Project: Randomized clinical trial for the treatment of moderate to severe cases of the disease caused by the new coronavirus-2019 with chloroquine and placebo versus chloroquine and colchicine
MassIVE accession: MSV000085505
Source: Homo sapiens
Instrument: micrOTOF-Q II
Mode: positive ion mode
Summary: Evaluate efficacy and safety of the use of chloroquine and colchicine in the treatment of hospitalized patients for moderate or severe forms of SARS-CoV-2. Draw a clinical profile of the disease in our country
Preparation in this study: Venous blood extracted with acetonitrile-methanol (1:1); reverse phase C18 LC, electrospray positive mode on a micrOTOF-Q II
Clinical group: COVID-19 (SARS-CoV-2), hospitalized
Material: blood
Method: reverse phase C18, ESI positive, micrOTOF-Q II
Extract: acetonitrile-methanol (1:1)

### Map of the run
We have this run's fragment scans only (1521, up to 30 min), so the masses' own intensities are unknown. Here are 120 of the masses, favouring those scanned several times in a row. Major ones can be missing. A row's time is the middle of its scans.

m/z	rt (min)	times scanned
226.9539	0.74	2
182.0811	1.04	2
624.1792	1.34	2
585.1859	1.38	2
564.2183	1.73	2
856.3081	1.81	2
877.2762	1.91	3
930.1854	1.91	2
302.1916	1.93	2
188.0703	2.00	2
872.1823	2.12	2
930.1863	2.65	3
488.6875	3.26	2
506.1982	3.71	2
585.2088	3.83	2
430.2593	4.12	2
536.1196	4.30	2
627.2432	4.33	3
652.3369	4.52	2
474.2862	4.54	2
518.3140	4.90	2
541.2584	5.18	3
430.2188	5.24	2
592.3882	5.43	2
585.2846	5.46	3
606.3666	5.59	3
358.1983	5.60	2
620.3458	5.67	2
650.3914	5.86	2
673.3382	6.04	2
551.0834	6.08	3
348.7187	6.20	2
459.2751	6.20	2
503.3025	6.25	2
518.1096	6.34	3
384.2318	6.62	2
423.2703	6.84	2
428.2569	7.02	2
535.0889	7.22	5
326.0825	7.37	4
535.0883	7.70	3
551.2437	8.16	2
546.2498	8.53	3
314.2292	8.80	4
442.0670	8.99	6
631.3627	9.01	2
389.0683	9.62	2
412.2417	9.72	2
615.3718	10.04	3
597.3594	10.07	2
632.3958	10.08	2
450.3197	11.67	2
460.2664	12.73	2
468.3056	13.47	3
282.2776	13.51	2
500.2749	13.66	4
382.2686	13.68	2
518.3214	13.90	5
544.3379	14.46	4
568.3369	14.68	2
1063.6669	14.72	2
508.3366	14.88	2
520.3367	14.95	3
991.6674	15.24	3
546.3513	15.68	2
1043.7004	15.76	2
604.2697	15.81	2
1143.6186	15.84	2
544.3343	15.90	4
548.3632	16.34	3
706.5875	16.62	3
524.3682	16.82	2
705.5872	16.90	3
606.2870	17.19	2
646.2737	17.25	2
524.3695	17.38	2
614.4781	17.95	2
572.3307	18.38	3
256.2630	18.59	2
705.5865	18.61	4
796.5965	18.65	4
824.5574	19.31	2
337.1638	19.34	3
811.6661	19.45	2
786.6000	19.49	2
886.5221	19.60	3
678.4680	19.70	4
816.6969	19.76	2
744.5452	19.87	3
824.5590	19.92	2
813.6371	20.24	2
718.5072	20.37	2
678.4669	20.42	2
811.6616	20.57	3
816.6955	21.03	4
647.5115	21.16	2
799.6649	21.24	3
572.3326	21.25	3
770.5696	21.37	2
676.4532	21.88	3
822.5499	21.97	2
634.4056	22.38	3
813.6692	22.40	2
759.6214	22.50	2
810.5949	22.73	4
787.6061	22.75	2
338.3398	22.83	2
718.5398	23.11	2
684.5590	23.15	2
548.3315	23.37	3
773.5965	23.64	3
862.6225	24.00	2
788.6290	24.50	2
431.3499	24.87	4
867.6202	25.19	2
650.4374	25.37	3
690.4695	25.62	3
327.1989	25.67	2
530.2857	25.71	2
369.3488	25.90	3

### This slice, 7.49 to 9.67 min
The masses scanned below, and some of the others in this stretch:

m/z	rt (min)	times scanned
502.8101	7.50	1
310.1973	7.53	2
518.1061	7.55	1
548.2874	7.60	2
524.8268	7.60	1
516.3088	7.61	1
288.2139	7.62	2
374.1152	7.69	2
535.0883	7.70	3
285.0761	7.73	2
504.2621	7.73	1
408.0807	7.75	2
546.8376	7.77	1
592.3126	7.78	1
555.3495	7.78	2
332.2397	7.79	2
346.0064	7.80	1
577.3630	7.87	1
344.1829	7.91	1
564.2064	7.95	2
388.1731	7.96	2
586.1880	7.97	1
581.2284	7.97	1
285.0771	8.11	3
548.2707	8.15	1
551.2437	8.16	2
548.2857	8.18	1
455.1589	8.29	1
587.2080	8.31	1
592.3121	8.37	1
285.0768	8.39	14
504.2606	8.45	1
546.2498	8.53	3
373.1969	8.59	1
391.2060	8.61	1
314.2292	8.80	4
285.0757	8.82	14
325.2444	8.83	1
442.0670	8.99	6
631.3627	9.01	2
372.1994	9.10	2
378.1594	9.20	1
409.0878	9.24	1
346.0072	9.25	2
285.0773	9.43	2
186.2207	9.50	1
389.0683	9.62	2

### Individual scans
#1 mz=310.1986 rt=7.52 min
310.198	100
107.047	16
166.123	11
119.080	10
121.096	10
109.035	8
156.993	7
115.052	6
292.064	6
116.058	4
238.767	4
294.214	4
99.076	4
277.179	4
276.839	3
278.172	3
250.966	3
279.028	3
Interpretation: Mass differences fit CH4O to 278.172. Fragments with one fitting formula: 119.080 C4H11N2O2+. No formula scored well. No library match.

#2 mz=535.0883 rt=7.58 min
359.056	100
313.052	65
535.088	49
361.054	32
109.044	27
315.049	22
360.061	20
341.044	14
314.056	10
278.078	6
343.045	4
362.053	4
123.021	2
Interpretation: Best ion formula, uncertain: C24H21ClFN2O9+.
Fragment ions:
  109.044 = C7H6F+
  535.088 = C24H21ClFN2O9+ (precursor)

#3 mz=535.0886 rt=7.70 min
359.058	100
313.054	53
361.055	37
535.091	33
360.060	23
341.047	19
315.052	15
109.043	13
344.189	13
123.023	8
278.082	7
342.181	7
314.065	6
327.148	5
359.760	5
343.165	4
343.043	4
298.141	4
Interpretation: Best ion formula, uncertain: C24H21ClFN2O9+.
Fragment ions:
  109.043 = C4H10ClO+
  359.058 = C18H13ClFN2O3+
  535.091 = C24H21ClFN2O9+ (precursor)

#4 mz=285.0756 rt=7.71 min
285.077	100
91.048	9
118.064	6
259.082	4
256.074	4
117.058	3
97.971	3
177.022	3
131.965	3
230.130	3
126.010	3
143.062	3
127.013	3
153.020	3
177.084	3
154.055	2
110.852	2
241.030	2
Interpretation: Best ion formula, uncertain: C16H14ClN2O+. This scan alone may not settle the call.

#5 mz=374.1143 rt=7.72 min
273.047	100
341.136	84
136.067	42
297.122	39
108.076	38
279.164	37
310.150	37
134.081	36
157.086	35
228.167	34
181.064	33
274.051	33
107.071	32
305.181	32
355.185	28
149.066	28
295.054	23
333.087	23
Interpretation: Ranked ion formulas (unconfirmed): C18H20N3O4S+ 0.24. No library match.

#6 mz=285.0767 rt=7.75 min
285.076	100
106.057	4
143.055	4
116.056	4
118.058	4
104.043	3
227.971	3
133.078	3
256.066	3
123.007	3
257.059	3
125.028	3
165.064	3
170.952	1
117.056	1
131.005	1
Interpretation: Best ion formula, uncertain: C16H14ClN2O+. This scan alone may not settle the call.

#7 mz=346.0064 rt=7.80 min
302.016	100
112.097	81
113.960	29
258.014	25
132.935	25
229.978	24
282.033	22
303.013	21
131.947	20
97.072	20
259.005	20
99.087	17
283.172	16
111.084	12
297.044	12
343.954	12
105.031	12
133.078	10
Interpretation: Mass differences fit CO2 to 302.016. No formula scored well. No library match.

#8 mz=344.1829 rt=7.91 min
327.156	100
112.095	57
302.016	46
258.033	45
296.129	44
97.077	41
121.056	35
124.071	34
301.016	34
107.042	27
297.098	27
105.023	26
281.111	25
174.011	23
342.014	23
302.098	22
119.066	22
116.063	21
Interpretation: Mass differences fit NH3 to 327.156. Fragments with one fitting formula: 97.077 C5H9N2+. No formula scored well. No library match.

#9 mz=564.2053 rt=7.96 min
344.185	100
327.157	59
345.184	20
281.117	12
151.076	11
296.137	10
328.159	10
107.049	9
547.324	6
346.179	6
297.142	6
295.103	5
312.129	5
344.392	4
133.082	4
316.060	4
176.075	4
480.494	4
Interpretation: Ranked ion formulas (unconfirmed): C27H34NO12+ 0.31. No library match.

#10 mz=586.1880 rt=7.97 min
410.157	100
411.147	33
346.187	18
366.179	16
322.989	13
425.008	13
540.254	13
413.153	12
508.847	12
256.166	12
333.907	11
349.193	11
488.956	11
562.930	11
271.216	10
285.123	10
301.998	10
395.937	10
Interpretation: Mass differences fit C6H8O6 to 410.157. Ranked ion formulas (unconfirmed): C22H37NO15P+ 0.16. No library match.

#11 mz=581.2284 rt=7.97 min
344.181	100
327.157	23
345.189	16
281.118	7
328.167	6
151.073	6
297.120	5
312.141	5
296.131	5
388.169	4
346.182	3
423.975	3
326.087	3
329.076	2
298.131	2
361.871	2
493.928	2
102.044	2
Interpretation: Ranked ion formulas (unconfirmed): C22H37N4O14+ 0.09. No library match.

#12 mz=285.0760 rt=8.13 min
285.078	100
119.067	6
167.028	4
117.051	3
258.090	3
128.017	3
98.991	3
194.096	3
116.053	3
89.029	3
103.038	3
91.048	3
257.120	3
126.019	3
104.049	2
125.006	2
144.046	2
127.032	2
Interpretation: Fragments with one fitting formula: 126.019 C5H4NO3+, 104.049 C7H6N+, 103.038 C4H7O3+. No formula scored well. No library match.

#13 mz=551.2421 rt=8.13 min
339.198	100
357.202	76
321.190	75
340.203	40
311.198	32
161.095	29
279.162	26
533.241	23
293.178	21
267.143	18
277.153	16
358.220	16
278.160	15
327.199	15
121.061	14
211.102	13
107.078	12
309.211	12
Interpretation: Best ion formula, uncertain: C28H39O11+.
Fragment ions:
  161.095 = C11H13O+
  267.143 = C11H23O7+
  311.198 = C21H27O2+
  321.190 = C15H29O7+
  327.199 = C14H31O8+
  339.198 = C15H31O8+
  357.202 = C22H29O4+
  533.241 = C28H37O10+ (H2O lost)

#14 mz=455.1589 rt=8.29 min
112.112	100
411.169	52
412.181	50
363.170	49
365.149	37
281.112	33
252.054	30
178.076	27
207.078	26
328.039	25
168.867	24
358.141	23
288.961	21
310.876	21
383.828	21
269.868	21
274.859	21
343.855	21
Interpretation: Mass differences fit CO2 to 411.169. Fragments with one fitting formula: 112.112 C7H14N+. No formula scored well. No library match.

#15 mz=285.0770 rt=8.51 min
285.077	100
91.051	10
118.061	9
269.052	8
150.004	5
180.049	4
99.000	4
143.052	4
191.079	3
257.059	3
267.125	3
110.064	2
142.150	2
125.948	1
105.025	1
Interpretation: Best ion formula, uncertain: C16H14ClN2O+. This scan alone may not settle the call.

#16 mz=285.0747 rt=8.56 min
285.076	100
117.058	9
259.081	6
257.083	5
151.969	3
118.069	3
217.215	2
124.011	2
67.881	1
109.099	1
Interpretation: Best ion formula, uncertain: C16H14ClN2O+. This scan alone may not settle the call.

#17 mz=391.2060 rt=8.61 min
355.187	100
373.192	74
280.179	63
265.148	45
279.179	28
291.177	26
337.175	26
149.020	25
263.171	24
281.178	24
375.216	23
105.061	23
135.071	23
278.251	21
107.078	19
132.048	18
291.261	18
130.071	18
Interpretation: Mass differences fit 2 H2O to 355.187, 3 H2O to 337.175. No formula scored well. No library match.

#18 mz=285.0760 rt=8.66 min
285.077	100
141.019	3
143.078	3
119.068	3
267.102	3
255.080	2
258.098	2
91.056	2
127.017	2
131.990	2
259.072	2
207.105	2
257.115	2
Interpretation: Best ion formula, uncertain: C16H14ClN2O+. This scan alone may not settle the call.

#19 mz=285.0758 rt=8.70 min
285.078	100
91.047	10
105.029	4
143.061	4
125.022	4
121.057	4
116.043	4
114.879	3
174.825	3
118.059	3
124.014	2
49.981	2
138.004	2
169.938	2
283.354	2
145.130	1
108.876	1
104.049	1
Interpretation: Best ion formula, uncertain: C16H14ClN2O+. This scan alone may not settle the call.

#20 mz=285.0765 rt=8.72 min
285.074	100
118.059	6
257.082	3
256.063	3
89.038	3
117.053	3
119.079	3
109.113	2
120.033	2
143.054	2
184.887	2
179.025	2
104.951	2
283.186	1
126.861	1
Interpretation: Mass differences fit CO to 257.082. Fragments with one fitting formula: 117.053 C5H9O3+. No formula scored well. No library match.

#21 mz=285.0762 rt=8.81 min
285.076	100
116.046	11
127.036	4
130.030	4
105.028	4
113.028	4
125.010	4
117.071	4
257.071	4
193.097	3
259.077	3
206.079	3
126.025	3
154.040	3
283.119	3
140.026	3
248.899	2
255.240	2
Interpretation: No formula scored well. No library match.

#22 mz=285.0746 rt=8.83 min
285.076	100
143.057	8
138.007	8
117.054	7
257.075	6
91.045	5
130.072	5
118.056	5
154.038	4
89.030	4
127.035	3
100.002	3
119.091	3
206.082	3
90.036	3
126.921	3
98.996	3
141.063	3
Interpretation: Best ion formula, uncertain: C16H14ClN2O+. This scan alone may not settle the call.

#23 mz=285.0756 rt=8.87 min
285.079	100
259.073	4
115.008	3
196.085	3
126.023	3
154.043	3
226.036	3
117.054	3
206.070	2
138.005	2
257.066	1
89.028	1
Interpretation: Best ion formula, uncertain: C16H14ClN2O+. This scan alone may not settle the call.

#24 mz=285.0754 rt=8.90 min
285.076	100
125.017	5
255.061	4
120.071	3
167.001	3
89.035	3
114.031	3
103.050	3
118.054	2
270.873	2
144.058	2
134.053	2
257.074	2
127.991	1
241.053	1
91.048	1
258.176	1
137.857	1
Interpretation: Best ion formula, uncertain: C16H14ClN2O+. This scan alone may not settle the call.

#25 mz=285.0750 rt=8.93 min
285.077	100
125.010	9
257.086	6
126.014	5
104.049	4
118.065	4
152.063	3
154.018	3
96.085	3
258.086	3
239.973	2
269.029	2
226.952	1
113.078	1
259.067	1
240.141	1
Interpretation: Best ion formula, uncertain: C16H14ClN2O+. This scan alone may not settle the call.

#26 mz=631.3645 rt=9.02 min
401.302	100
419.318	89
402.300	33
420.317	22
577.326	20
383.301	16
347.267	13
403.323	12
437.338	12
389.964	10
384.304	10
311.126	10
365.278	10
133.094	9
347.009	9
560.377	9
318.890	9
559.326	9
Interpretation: Best ion formula, uncertain: C32H55O12+.
Fragment ions:
  311.126 = C19H19O4+
  401.302 = C26H41O3+
  403.323 = C26H43O3+
  419.318 = C26H43O4+
  437.338 = C30H45O2+
  559.326 = C32H47O8+

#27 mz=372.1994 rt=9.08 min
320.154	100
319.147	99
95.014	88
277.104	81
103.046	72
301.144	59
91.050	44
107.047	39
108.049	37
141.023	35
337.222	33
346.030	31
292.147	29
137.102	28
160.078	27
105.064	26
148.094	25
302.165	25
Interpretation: Fragments with one fitting formula: 105.064 C3H9N2O2+. No formula scored well. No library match.

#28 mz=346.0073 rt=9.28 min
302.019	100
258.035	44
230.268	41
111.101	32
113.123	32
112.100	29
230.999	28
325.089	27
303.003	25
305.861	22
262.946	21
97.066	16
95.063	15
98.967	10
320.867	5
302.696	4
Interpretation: Mass differences fit HNCO to 303.003, CO2 to 302.019. Fragments with one fitting formula: 97.066 C6H9O+. No formula scored well. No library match.

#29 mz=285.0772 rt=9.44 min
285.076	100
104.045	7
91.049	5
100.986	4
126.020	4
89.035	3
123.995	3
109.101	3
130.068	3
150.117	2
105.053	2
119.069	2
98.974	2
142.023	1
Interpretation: Fragments with one fitting formula: 119.069 C5H11O3+, 105.053 C4H9O3+. No formula scored well. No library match.

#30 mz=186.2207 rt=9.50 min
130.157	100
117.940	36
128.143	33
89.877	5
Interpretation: Composition C12H28N+; not identified further. Likely class: Organonitrogen compounds.
Fragment ions:
  128.143 = C8H18N+ (C4H10 lost)
  130.157 = C8H20N+ (C4H8 lost)

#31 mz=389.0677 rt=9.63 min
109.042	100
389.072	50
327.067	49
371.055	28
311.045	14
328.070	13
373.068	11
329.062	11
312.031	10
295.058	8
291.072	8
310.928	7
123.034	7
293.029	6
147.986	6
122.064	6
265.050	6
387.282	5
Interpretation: Mass differences fit H2O to 371.055. Ranked ion formulas (unconfirmed): C13H18N4O6PS+ 0.14. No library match.

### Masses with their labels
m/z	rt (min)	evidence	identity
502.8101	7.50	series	probably a PEG-type polymer or detergent, one of a series 44.026 Da apart in neutral mass
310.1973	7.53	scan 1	unlabelled
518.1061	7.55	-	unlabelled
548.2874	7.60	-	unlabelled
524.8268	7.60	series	probably a PEG-type polymer or detergent, one of a series 44.026 Da apart in neutral mass
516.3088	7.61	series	probably a PEG-type polymer or detergent, one of a series 44.026 Da apart in neutral mass
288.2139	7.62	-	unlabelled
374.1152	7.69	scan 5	unlabelled
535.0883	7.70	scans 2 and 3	tentatively C24H21ClFN2O9+
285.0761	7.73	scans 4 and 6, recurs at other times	tentatively C16H14ClN2O+ (perhaps background, or a peak's tail)
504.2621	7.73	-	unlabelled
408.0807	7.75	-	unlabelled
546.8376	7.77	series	probably a PEG-type polymer or detergent, one of a series 44.026 Da apart in neutral mass
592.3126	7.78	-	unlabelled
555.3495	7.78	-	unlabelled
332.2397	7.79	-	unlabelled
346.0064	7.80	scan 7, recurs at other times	unlabelled (perhaps background, or a peak's tail)
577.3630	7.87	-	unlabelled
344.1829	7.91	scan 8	unlabelled
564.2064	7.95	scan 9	unlabelled
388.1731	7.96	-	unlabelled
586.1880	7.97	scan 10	unlabelled
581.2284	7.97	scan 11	unlabelled
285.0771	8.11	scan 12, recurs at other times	unlabelled (perhaps background, or a peak's tail)
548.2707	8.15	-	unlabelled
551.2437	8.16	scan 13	tentatively C28H39O11+
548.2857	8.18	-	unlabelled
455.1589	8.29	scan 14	unlabelled
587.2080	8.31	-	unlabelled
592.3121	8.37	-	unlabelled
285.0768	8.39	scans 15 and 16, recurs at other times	tentatively C16H14ClN2O+ (perhaps background, or a peak's tail)
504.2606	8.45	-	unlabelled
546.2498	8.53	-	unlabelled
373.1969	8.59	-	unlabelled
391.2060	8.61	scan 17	unlabelled
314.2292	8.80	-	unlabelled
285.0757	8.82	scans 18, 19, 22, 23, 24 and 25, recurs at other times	tentatively C16H14ClN2O+ (perhaps background, or a peak's tail)
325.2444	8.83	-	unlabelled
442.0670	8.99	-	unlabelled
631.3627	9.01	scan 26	tentatively C32H55O12+
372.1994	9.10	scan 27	unlabelled
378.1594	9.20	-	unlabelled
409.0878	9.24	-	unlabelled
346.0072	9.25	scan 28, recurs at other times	unlabelled (perhaps background, or a peak's tail)
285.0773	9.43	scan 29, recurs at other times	unlabelled (perhaps background, or a peak's tail)
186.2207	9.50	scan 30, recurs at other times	C12H28N+ (perhaps background, or a peak's tail)
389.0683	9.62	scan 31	unlabelled